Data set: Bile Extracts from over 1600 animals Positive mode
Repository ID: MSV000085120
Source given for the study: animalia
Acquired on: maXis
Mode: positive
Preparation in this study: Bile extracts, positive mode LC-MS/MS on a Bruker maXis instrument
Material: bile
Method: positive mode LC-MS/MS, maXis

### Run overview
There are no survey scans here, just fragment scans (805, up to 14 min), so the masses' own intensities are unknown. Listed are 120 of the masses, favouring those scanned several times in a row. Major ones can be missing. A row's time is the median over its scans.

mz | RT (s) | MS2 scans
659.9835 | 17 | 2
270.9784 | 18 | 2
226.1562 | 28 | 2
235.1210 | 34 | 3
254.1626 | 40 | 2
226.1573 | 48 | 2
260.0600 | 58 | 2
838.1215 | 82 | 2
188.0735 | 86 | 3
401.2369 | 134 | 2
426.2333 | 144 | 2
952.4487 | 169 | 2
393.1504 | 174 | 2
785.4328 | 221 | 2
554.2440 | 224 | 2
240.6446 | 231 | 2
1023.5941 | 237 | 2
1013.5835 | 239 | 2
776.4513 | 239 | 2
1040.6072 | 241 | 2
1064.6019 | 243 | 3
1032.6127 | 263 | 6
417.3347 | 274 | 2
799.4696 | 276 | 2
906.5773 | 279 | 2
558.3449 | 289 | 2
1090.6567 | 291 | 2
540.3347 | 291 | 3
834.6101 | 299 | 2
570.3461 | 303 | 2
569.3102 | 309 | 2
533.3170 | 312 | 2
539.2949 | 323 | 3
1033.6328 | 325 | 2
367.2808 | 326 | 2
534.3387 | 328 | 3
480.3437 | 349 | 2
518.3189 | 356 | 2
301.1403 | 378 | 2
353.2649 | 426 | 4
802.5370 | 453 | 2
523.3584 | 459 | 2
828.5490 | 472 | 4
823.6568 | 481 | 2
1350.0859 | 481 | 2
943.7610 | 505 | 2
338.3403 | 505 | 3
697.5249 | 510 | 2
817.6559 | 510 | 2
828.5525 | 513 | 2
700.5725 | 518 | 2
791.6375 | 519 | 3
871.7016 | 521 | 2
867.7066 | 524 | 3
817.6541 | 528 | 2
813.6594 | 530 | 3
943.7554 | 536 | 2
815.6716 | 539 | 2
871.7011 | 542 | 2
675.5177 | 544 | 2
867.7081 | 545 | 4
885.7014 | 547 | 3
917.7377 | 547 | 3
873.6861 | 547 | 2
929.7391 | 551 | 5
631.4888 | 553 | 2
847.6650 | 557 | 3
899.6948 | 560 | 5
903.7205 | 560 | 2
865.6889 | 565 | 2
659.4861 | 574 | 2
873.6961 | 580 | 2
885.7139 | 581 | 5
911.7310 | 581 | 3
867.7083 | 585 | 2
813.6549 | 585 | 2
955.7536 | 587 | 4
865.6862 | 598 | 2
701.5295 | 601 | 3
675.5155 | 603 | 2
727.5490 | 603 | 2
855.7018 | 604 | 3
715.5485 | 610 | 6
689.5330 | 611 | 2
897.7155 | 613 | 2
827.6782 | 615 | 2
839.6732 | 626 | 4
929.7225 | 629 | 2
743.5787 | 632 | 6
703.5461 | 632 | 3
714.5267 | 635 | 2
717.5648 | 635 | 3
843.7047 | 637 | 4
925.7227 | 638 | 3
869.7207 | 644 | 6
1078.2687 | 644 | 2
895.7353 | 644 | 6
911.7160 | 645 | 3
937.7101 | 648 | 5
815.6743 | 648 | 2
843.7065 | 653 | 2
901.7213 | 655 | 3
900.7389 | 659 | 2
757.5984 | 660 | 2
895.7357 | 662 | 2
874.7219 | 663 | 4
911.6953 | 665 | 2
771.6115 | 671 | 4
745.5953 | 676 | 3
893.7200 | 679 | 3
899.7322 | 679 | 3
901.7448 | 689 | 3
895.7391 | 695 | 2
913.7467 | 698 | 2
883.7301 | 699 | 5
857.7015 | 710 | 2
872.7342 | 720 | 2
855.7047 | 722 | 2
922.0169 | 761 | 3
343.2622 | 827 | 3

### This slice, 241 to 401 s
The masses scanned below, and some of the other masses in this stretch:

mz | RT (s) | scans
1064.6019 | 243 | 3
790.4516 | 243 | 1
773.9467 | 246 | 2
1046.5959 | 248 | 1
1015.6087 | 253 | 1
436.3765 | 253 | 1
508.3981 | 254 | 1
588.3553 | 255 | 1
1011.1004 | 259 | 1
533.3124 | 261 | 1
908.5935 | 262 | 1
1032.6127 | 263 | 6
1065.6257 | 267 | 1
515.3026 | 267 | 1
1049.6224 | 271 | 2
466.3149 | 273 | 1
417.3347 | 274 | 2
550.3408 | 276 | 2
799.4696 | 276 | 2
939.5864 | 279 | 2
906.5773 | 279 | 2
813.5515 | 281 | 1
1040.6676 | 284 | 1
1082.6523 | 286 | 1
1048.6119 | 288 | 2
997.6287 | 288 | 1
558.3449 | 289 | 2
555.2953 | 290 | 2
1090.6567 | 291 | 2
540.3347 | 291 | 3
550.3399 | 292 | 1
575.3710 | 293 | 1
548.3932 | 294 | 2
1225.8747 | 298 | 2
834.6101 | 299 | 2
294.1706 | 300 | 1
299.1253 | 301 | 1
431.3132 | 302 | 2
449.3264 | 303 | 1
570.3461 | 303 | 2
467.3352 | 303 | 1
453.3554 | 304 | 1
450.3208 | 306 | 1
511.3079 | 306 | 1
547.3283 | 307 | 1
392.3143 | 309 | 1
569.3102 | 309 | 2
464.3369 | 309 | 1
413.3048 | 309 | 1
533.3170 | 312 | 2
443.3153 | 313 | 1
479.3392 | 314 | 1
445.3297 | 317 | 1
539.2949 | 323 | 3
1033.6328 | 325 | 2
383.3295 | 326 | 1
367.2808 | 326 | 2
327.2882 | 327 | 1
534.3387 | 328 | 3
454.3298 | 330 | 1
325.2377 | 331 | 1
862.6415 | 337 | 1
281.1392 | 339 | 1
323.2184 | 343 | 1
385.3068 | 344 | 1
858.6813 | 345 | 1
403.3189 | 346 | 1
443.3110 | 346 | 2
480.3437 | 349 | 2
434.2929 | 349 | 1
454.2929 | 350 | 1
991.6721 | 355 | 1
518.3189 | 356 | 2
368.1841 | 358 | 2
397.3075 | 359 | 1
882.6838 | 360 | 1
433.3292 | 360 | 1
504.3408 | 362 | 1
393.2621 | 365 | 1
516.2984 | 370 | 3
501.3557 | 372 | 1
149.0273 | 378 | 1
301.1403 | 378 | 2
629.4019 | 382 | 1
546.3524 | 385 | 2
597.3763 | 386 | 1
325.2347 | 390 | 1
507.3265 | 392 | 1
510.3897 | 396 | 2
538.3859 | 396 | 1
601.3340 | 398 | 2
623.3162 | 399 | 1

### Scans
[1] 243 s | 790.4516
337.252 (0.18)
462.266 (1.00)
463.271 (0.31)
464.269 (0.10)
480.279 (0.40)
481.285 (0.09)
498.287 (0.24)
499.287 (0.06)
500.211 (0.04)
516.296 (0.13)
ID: Ion C42H60N7O8+, likely [M+H]+ of C42H59N7O8; structure open. This scan alone may not settle the call.
Structure candidates for C42H59N7O8 [M+H]+, most likely first: CCC(C)C(NC(=O)C(N)CC(C)C)C(=O)NC(C(=O)NC(Cc1ccc(O)cc1)C(=O)N1CCCC1C(=O)NC(Cc1c[nH]c2ccccc12)C(=O)O)C(C)C (23%) | something else (77%)

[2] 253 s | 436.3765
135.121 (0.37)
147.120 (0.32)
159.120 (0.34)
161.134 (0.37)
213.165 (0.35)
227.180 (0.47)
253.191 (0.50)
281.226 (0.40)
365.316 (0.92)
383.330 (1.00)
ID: Ion C27H50NO3+, likely [M+NH4]+ of C27H46O3; structure open. Some main peaks are unassigned, so the spectrum may be mixed.

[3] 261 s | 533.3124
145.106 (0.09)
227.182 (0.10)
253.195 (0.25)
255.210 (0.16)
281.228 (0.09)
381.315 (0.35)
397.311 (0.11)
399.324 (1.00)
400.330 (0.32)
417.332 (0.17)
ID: Level 2: C27H48O8S | [M+H]+ | CC(CCCC(C)(O)COS(=O)(=O)O)C1CCC2C3C(O)CC4CC(O)CCC4(C)C3CC(O)C12C. Belongs to Lipids and lipid-like molecules > Steroids and steroid derivatives.
Peak assignments: 227.182 C14H27S+ | 255.210 C19H27+ | 381.315 C24H45OS+ loss of C3H4O7 | 397.311 C24H45O2S+ loss of C3H4O6 | 399.324 C24H47O2S+ loss of C3H2O6

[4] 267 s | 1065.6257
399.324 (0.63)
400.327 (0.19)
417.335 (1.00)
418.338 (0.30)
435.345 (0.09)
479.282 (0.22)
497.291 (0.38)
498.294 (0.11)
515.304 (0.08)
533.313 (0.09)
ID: Composition C54H97O16S2+; not identified further. Likely class: Steroids and steroid derivatives.
Structure candidates for C27H48O8S [2M+H]+, most likely first: 5b-Cyprinol sulfate, CC(CCCC(CO)COS(=O)(=O)O)C1CCC2C3C(O)CC4CC(O)CCC4(C)C3CC(O)C12C (24%) | CC(CCCC(CO)COS(=O)(=O)O)C1CCC2C3C(O)CC4CC(O)CCC4(C)C3C(O)CC12C (7%) | CC(CCCC(C)(O)COS(=O)(=O)O)C1CCC2C3C(O)CC4CC(O)CCC4(C)C3CC(O)C12C (3%) | something else (66%)

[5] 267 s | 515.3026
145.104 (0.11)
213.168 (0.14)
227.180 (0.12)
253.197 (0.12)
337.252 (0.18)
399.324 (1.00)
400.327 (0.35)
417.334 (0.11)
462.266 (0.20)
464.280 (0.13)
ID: Composition C27H47O7S+; not identified further. Likely class: Steroids and steroid derivatives.
Peak assignments: 145.104 C8H17S+ | 213.168 C13H25S+ | 399.324 C24H47O2S+ loss of C3O5 | 417.334 C27H45O3+ loss of H2O4S

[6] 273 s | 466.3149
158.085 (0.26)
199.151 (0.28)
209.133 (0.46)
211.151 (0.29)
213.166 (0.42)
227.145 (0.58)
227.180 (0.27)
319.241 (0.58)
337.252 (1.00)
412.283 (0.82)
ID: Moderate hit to glycocholic acid, OC1CCC2(C)C(C1)CC(O)C1C2CC(O)C2(C)C(C(C)CCC(=O)NCC(=O)O)CCC12; C26H43NO6 as [M+H]+. The formula is firmer than the structure. Class: Lipids and lipid-like molecules / Steroids and steroid derivatives.
Peak assignments: 209.133 C16H17+ | 227.145 C16H19O+ | 227.180 C17H23+ | 319.241 C24H31+ | 337.252 C24H33O+ | 412.283 C26H38NO3+ loss of 3 H2O

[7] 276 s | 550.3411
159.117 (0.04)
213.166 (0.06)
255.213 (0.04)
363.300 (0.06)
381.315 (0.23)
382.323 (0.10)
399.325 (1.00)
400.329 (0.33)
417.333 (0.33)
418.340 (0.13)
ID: Ion C27H52NO8S+, likely [M+NH4]+ of C27H48O8S; structure open. Likely class: Steroids and steroid derivatives.
Peak assignments: 159.117 C12H15+ | 213.166 C13H25S+ | 381.315 C24H45OS+ loss of C3H7NO7 | 399.325 C24H47O2S+ loss of C3H5NO6

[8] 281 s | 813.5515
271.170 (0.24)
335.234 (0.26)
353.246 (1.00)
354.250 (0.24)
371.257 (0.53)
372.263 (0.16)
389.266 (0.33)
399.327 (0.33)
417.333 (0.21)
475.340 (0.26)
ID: Composition C48H77O10+; not identified further. Likely class: Steroids and steroid derivatives.
Peak assignments: 271.170 C18H23O2+ | 335.234 C24H31O+ | 353.246 C24H33O2+ | 371.257 C24H35O3+ | 389.266 C24H37O4+ | 399.327 C27H43O2+ | 417.333 C27H45O3+ | 475.340 C29H47O5+

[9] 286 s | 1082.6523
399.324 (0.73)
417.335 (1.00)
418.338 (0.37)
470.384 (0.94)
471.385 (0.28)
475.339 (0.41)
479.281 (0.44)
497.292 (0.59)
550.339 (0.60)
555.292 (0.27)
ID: Composition C54H100NO16S2+; not identified further. Another ion of the same compound would help confirm this.

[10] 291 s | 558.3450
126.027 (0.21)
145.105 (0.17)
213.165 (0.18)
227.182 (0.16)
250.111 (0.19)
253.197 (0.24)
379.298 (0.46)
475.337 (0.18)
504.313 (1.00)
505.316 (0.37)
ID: Ion C29H52NO7S+, likely [M+H]+ of C29H51NO7S; structure open. Likely class: Steroids and steroid derivatives.
Structure candidates for C29H51NO7S [M+H]+, most likely first: CC(CCCC(C)C1CCC2C3C(O)CC4CC(O)CCC4(C)C3CC(O)C12C)C(=O)NCCS(=O)(=O)O (44%) | something else (56%)
Peak assignments: 145.105 C8H17S+ | 227.182 C14H27S+ | 250.111 C10H20NO4S+ | 379.298 C27H39O+ | 475.337 C29H47O5+ | 504.313 C29H46NO4S+ loss of 3 H2O

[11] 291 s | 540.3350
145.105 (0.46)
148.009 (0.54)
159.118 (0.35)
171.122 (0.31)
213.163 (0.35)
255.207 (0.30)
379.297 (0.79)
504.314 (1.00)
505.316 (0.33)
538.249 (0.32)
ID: Elutes with scan 10, and together they fit one molecule, C29H51NO7S, as [M+H]+ there and [M+H-H2O]+ here. So this ion is probably C29H50NO6S+.
Peak assignments: 145.105 C8H17S+ | 171.122 C10H19S+ | 213.163 C16H21+ | 379.297 C27H39O+ | 504.314 C29H46NO4S+ loss of 2 H2O

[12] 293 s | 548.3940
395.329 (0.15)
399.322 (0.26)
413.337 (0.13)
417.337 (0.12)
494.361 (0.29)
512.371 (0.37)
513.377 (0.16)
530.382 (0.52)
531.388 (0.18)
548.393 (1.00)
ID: Best ion formula, uncertain: C32H54NO6+.
Peak assignments: 395.329 C28H43O+ loss of C4H11NO5 | 399.322 C27H43O2+ loss of C5H11NO4 | 413.337 C28H45O2+ loss of C4H9NO4 | 417.337 C27H45O3+ loss of C5H9NO3 | 494.361 C32H48NO3+ loss of 3 H2O | 512.371 C32H50NO4+ loss of 2 H2O | 530.382 C32H52NO5+ loss of H2O | 548.393 C32H54NO6+ (precursor)

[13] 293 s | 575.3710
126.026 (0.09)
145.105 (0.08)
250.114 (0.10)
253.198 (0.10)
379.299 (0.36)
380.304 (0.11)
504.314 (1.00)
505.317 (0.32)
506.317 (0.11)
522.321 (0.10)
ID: Elutes with scan 10, and the two masses fit one molecule, C29H51NO7S, as [M+H]+ there and [M+NH4]+ here. That would make the ion C29H55N2O7S+.
Structure candidates for C29H51NO7S [M+NH4]+, most likely first: CC(CCCC(C)C1CCC2C3C(O)CC4CC(O)CCC4(C)C3CC(O)C12C)C(=O)NCCS(=O)(=O)O (47%) | something else (53%)
Peak assignments: 145.105 C8H17S+ | 253.198 C16H29S+ | 504.314 C29H46NO4S+ | 522.321 C29H48NO5S+ loss of 2 H2O + NH3

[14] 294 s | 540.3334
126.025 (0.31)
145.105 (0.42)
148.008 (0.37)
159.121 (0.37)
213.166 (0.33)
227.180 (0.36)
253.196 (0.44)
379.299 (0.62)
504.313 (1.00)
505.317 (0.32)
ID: Elutes with scan 10, and the two masses fit one molecule, C29H51NO7S, as [M+H]+ there and [M+H-H2O]+ here. The ion is then C29H50NO6S+.
Peak assignments: 145.105 C8H17S+ | 148.008 C4H6NO3S+ | 159.121 C9H19S+ | 504.313 C29H46NO4S+ loss of 2 H2O

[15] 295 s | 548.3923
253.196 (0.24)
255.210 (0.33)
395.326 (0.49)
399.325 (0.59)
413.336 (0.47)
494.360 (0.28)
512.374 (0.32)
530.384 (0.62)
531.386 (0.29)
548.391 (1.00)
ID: Losses from the precursor: H2O to 530.384, 2 H2O to 512.374, 3 H2O to 494.360. Tentative formulas, best first: C32H54NO6+ 0.85. Assuming C32H54NO6+: assigned product ions: 530.384 C32H52NO5+, 512.374 C32H50NO4+, 494.360 C32H48NO3+, 413.336 C28H45O2+, 399.325 C27H43O2+, 395.326 C28H43O+, 255.210 C19H27+, 253.196 C19H25+.

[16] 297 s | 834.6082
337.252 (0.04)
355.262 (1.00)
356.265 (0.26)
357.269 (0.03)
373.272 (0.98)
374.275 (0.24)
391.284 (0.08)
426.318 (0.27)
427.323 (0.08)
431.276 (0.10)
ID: Composition C48H84NO10+; not identified further. Likely class: Steroids and steroid derivatives.
Peak assignments: 355.262 C24H35O2+ | 373.272 C24H37O3+ | 391.284 C24H39O4+

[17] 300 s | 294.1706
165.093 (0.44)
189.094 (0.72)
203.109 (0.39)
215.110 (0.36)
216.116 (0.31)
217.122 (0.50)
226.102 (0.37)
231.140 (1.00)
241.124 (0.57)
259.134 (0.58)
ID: Ion C16H24NO4+, likely [M+NH4]+ of C16H20O4; structure open.

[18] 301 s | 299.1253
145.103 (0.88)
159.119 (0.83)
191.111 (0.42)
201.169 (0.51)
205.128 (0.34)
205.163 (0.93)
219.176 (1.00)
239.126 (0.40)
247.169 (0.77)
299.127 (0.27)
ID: Appears at about the same time as scan 17, and together they fit one molecule, C16H20O4, as [M+NH4]+ there and [M+Na]+ here. So this ion is probably C16H20NaO4+.

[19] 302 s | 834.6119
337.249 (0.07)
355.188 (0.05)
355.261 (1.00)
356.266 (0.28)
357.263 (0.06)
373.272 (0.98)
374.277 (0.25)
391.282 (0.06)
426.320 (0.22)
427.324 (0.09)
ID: Composition C48H84NO10+; not identified further. Likely class: Steroids and steroid derivatives.
Peak assignments: 337.249 C24H33O+ | 355.188 C22H27O4+ | 355.261 C24H35O2+ | 373.272 C24H37O3+ | 391.282 C24H39O4+

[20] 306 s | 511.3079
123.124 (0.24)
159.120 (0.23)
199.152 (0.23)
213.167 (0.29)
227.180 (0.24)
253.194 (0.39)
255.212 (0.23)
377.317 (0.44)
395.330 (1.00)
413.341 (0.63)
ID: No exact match. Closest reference: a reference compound, CC(CCCC(C)(O)COS(=O)(=O)O)C1CCC2C3C(O)CC4CC(O)CCC4(C)C3CC(O)C12C ([M+H-2H2O]+ 497.2931), shifted by +14.0157 (+CH2). Ion formula C28H47O6S+. Likely change: one more CH2 (methylated form or homolog). The formula is firmer than the structure.
Peak assignments: 159.120 C9H19S+ | 199.152 C12H23S+ | 213.167 C13H25S+ | 253.194 C19H25+ | 395.330 C25H47OS+ loss of C3O5 | 413.341 C28H45O2+ loss of H2O4S

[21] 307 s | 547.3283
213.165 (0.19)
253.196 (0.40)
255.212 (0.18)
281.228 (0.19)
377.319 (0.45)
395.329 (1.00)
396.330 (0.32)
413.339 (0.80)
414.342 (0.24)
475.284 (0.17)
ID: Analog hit: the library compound | CC(CCCC(C)(O)COS(=O)(=O)O)C1CCC2C3C(O)CC4CC(O)CCC4(C)C3CC(O)C12C | [M+H]+ | delta +14.0157 | +CH2. Formula C28H50O8S, [M+H]+. Most simply one more CH2 (methylated form or homolog), position undetermined. The formula is firmer than the structure.
Peak assignments: 377.319 C25H45S+ loss of C3H6O8 | 395.329 C25H47OS+ loss of C3H4O7 | 475.284 C28H43O4S+

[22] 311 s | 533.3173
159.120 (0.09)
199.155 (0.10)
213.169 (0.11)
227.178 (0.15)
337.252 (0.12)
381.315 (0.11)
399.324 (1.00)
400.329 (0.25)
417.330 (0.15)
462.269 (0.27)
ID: [M+H]+ of C27H48O8S; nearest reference C1(O)CC2C(C(O)CC3CC(O)CCC32C)C2CCC(C(C)CCCC(C)(O)COS(=O)(=O)O)C12C, or a close isomer. (Steroids and steroid derivatives).
Peak assignments: 159.120 C9H19S+ | 213.169 C13H25S+ | 227.178 C17H23+ | 381.315 C24H45OS+ loss of C3H4O7 | 399.324 C24H47O2S+ loss of C3H2O6

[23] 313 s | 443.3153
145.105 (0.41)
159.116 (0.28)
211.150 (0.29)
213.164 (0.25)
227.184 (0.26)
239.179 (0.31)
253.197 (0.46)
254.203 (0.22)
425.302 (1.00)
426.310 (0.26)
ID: Composition C28H43O4+; not identified further.
Peak assignments: 159.116 C12H15+ | 211.150 C16H19+ | 213.164 C16H21+ | 239.179 C18H23+ | 253.197 C19H25+ loss of C9H18O4 | 425.302 C28H41O3+ loss of H2O

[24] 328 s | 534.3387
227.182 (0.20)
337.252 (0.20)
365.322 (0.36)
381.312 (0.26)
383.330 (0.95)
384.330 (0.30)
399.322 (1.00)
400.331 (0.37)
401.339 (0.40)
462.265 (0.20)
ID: Ion C27H52NO7S+, likely [M+NH4]+ of C27H48O7S; structure open. This scan alone may not settle the call.
Peak assignments: 227.182 C14H27S+ | 365.322 C24H45S+ loss of C3H7NO7 | 383.330 C24H47OS+ loss of C3H5NO6

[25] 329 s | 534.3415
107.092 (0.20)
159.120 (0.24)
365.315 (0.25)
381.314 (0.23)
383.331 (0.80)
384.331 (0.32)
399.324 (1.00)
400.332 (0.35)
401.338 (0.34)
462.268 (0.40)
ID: Best ion formula, uncertain: C27H52NO7S+. Likely class: Steroids and steroid derivatives. This scan alone may not settle the call.
Peak assignments: 159.120 C9H19S+ | 381.314 C24H45OS+ loss of C3H7NO6 | 383.331 C24H47OS+ loss of C3H5NO6 | 399.324 C24H47O2S+ loss of C3H5NO5

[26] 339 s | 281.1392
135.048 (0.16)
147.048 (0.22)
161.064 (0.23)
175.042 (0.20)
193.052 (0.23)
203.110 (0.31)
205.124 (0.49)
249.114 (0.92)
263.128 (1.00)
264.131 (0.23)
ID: Ion C15H21O5+, likely [M+H]+ of C15H20O5; structure open.
Structure candidates for C15H20O5 [M+H]+, most likely first: Cytosporone S, CCCCCC1OC(=O)Cc2cc(OC)c(O)c(O)c21 (21%) | 6-hydroxy-5,7-dimethoxy-3-pentyl-3H-2-benzofuran-1-one, CCCCCC1OC(=O)c2c1cc(OC)c(O)c2OC (17%) | 3-hexyl-6,7-dihydroxy-5-methoxy-3H-2-benzofuran-1-one, CCCCCCC1OC(=O)c2c1cc(OC)c(O)c2O (6%) | something else (56%)
Peak assignments: 205.124 C13H17O2+ loss of C2H4O3 | 249.114 C14H17O4+ loss of CH4O | 263.128 C15H19O4+ loss of H2O

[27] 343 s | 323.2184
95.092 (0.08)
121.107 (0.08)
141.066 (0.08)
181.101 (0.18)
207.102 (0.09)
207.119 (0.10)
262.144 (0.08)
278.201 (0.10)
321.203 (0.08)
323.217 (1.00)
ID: Best ion formula, uncertain: C19H31O4+. This scan alone may not settle the call.

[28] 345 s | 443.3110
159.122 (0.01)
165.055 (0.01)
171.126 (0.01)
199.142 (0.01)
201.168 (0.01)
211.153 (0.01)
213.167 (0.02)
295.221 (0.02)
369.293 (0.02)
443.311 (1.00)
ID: Best ion formula, uncertain: C28H43O4+. This scan alone may not settle the call.

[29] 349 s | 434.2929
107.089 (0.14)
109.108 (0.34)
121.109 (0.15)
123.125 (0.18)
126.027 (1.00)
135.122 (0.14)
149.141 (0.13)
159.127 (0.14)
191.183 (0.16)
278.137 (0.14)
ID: Fragments with one fitting formula: 149.141 C5H17N4O+.

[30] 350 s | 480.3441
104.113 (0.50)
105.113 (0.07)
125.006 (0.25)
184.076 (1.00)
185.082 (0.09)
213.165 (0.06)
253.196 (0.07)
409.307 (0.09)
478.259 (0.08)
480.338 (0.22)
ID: Best ion formula, uncertain: C24H51NO6P+. This scan alone may not settle the call.

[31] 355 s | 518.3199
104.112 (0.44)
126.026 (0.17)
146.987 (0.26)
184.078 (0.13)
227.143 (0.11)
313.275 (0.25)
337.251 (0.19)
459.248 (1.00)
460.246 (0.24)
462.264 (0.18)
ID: Tentatively the lipid LPC 16:0 (C24H50NO7P, [M+Na]+).
Peak assignments: 313.275 C19H37O3+ | 459.248 C21H41NaO7P+ loss of C3H9N | 460.246 C20H40NNaO7P+ loss of C4H10

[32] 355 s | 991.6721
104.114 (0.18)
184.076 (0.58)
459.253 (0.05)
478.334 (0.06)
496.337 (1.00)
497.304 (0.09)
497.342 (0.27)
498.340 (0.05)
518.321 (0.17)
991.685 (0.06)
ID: Appears at about the same time as scan 31, and together they fit one molecule, C24H50NO7P, as [M+Na]+ there and [2M+H]+ here. That would make the ion C48H101N2O14P2+.
Peak assignments: 184.076 C12H10NO+

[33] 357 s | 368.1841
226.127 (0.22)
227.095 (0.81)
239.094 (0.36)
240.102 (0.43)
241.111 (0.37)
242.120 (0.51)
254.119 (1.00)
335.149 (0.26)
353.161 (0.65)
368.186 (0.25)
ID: Composition C22H26NO4+; not identified further.
Peak assignments: 240.102 C15H14NO2+ loss of C7H12O2 | 254.119 C16H16NO2+ loss of C6H10O2 | 368.186 C22H26NO4+ (precursor)

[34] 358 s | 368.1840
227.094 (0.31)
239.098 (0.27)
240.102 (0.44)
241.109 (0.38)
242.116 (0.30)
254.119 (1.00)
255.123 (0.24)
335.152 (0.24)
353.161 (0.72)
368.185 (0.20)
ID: Composition C22H26NO4+; not identified further.
Peak assignments: 240.102 C15H14NO2+ loss of C7H12O2 | 242.116 C15H16NO2+ loss of C7H10O2 | 254.119 C16H16NO2+ loss of C6H10O2 | 368.185 C22H26NO4+ (precursor)

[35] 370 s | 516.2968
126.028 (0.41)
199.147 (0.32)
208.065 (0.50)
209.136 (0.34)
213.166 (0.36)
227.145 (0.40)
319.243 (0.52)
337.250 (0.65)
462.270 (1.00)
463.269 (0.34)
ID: Tentative: Taurocholic acid (C26H45NO7S, [M+H]+), CC(CCC(=O)NCCS(=O)(=O)O)C1CCC2C3C(O)CC4CC(O)CCC4(C)C3CC(O)C12C, or a close isomer. Could also be taurohyocholic acid (CC(CCC(=O)NCCS(=O)(=O)O)C1CCC2C3C(O)C(O)C4CC(O)CCC4(C)C3CCC12C). Class: Steroids and steroid derivatives.
Peak assignments: 199.147 C15H19+ | 208.065 C7H14NO4S+ | 213.166 C13H25S+ | 337.250 C24H33O+ | 462.270 C26H40NO4S+ loss of 3 H2O | 463.269 C23H43O7S+ loss of C3H3N

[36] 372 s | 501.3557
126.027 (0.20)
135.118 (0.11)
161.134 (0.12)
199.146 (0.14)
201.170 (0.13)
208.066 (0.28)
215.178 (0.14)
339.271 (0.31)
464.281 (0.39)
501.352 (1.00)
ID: Fragments with one fitting formula: 135.118 C10H15+.

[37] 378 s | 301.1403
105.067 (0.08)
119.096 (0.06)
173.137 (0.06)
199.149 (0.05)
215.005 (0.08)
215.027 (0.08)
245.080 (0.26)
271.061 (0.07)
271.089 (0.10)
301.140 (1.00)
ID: Best ion formula, uncertain: C16H22NaO4+.

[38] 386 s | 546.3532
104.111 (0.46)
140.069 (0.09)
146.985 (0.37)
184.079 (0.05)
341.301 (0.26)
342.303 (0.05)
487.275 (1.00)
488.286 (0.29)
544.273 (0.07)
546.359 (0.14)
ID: Tentatively the lipid LPC 18:0 (C26H54NO7P, [M+Na]+).
Peak assignments: 146.985 C4H4O4P+ | 341.301 C21H41O3+ | 487.275 C23H45NaO7P+ loss of C3H9N | 546.359 C26H54NNaO7P+ (precursor)

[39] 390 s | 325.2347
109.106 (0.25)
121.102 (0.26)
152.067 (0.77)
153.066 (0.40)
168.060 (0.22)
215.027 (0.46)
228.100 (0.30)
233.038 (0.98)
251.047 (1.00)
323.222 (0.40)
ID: Best ion formula, uncertain: C19H33O4+. This scan alone may not settle the call. Some main peaks are unassigned, so the spectrum may be mixed.

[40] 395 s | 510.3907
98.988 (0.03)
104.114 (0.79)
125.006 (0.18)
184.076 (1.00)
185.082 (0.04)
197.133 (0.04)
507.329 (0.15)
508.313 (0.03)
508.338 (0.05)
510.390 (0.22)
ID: Composition C26H57NO6P+; not identified further. This scan alone may not settle the call.

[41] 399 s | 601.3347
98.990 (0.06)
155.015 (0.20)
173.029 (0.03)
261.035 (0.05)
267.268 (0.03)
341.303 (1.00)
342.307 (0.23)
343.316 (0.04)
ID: Likely the lipid LPI 18:0 (C27H53O12P, [M+H]+).
Peak assignments: 341.303 C21H41O3+

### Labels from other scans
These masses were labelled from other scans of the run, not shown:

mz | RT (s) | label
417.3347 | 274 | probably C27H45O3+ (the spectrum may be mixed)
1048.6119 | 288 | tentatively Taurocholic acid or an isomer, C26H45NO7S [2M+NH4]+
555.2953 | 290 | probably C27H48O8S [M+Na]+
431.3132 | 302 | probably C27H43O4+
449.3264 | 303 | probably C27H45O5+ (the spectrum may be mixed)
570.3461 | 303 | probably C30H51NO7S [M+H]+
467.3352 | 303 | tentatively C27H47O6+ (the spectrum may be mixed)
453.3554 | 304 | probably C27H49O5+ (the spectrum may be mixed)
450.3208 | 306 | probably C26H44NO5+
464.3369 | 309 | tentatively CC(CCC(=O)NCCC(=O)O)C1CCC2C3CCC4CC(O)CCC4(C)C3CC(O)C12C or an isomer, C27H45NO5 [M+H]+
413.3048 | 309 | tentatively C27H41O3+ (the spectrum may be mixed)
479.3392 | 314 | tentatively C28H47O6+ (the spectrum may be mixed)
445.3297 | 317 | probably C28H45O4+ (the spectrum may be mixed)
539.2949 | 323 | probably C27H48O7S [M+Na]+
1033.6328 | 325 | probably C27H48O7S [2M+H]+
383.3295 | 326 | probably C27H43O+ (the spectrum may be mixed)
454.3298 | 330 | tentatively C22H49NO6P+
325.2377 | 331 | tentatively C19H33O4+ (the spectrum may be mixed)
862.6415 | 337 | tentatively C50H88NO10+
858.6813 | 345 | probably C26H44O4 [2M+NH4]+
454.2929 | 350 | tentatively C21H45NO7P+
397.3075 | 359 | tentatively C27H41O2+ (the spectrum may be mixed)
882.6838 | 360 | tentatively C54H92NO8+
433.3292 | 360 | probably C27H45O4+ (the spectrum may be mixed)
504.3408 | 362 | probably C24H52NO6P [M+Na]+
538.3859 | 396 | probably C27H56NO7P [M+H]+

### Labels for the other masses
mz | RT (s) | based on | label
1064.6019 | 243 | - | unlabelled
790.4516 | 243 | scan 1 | probably C42H59N7O8 [M+H]+
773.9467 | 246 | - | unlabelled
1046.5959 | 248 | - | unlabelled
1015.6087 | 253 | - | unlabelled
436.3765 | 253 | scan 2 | probably C27H46O3 [M+NH4]+ (the spectrum may be mixed)
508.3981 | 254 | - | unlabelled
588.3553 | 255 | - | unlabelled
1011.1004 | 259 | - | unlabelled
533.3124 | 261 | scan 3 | putatively CC(CCCC(C)(O)COS(=O)(=O)O)C1CCC2C3C(O)CC4CC(O)CCC4(C)C3CC(O)C12C, C27H48O8S [M+H]+
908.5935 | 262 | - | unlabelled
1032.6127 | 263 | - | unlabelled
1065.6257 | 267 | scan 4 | C54H97O16S2+
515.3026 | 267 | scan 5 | C27H47O7S+
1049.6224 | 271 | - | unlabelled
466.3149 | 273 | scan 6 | tentatively glycocholic acid or an isomer, C26H43NO6 [M+H]+
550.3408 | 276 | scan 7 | probably C27H48O8S [M+NH4]+
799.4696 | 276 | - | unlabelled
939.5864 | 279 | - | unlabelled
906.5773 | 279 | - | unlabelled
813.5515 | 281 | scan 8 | C48H77O10+
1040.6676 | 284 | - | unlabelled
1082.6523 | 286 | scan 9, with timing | probably [2M+NH4]+ of the molecule that gives 555.2953 (C27H48O8S)
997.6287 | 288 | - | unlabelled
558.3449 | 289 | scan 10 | probably C29H51NO7S [M+H]+
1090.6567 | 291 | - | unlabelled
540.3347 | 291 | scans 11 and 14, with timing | probably [M+H-H2O]+ of the molecule that gives 558.3449 (C29H51NO7S)
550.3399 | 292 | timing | probably [M+NH4]+ of the molecule that gives 555.2953 (C27H48O8S)
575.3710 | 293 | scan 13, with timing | probably [M+NH4]+ of the molecule that gives 558.3449 (C29H51NO7S)
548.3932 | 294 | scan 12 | tentatively C32H54NO6+
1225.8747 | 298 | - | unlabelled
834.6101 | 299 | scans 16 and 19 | C48H84NO10+
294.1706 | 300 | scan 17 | probably C16H20O4 [M+NH4]+
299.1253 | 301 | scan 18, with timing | probably [M+Na]+ of the molecule that gives 294.1706 (C16H20O4)
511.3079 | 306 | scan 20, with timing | probably [M+H-2H2O]+ of the molecule that gives 547.3283 (C28H50O8S)
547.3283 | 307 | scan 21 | probably C28H50O8S [M+H]+
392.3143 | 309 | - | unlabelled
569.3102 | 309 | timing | probably [M+Na]+ of the molecule that gives 547.3283 (C28H50O8S)
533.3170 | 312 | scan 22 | tentatively CC(CCCC(C)(O)COS(=O)(=O)O)C1CCC2C3C(O)CC4CC(O)CCC4(C)C3CC(O)C12C or an isomer, C27H48O8S [M+H]+
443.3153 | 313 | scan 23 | C28H43O4+
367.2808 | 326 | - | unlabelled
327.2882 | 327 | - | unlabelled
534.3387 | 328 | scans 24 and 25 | probably C27H48O7S [M+NH4]+
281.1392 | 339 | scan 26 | probably C15H20O5 [M+H]+
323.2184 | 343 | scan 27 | tentatively C19H31O4+
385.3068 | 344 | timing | probably [M+H-2H2O]+ of the molecule that gives 858.6813 (C26H44O4)
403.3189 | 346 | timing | probably [M+H-H2O]+ of the molecule that gives 858.6813 (C26H44O4)
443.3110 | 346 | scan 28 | tentatively C28H43O4+
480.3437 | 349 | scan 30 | tentatively C24H51NO6P+
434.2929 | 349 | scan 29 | unlabelled
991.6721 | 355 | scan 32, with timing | probably [2M+H]+ of the molecule that gives 518.3189 (tentatively LPC 16:0)
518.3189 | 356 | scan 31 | tentatively LPC 16:0, C24H50NO7P [M+Na]+
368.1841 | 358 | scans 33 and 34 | C22H26NO4+
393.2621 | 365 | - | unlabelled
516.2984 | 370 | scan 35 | tentatively Taurocholic acid or an isomer, C26H45NO7S [M+H]+
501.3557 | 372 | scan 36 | unlabelled
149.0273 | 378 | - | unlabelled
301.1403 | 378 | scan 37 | tentatively C16H22NaO4+
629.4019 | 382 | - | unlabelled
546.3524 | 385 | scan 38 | tentatively LPC 18:0, C26H54NO7P [M+Na]+
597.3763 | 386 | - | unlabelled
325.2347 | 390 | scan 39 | tentatively C19H33O4+ (the spectrum may be mixed)
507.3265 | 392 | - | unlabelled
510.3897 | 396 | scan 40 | probably C26H57NO6P+
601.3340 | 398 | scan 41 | likely LPI 18:0, C27H53O12P [M+H]+
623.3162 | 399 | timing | probably [M+Na]+ of the molecule that gives 601.3340 (likely LPI 18:0)

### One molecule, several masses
- At 289 s, 3 masses probably come from one molecule, C29H51NO7S: 558.3449 [M+H]+, 575.3710 [M+NH4]+ and 540.3347 [M+H-H2O]+.
- At 290 s, 3 masses probably come from one molecule, C27H48O8S: 555.2953 [M+Na]+, 550.3399 [M+NH4]+ and 1082.6523 [2M+NH4]+.
- At 300 s, 2 masses probably come from one molecule, C16H20O4: 294.1706 [M+NH4]+ and 299.1253 [M+Na]+.
- At 307 s, 3 masses probably come from one molecule, C28H50O8S: 547.3283 [M+H]+, 569.3102 [M+Na]+ and 511.3079 [M+H-2H2O]+.
- At 345 s, 3 masses probably come from one molecule, C26H44O4: 858.6813 [2M+NH4]+, 403.3189 [M+H-H2O]+ and 385.3068 [M+H-2H2O]+.
- At 356 s, 2 masses probably come from one molecule, tentatively LPC 16:0 (C24H50NO7P): 518.3189 [M+Na]+ and 991.6721 [2M+H]+.
- At 398 s, 2 masses probably come from one molecule, likely LPI 18:0 (C27H53O12P): 601.3340 [M+H]+ and 623.3162 [M+Na]+.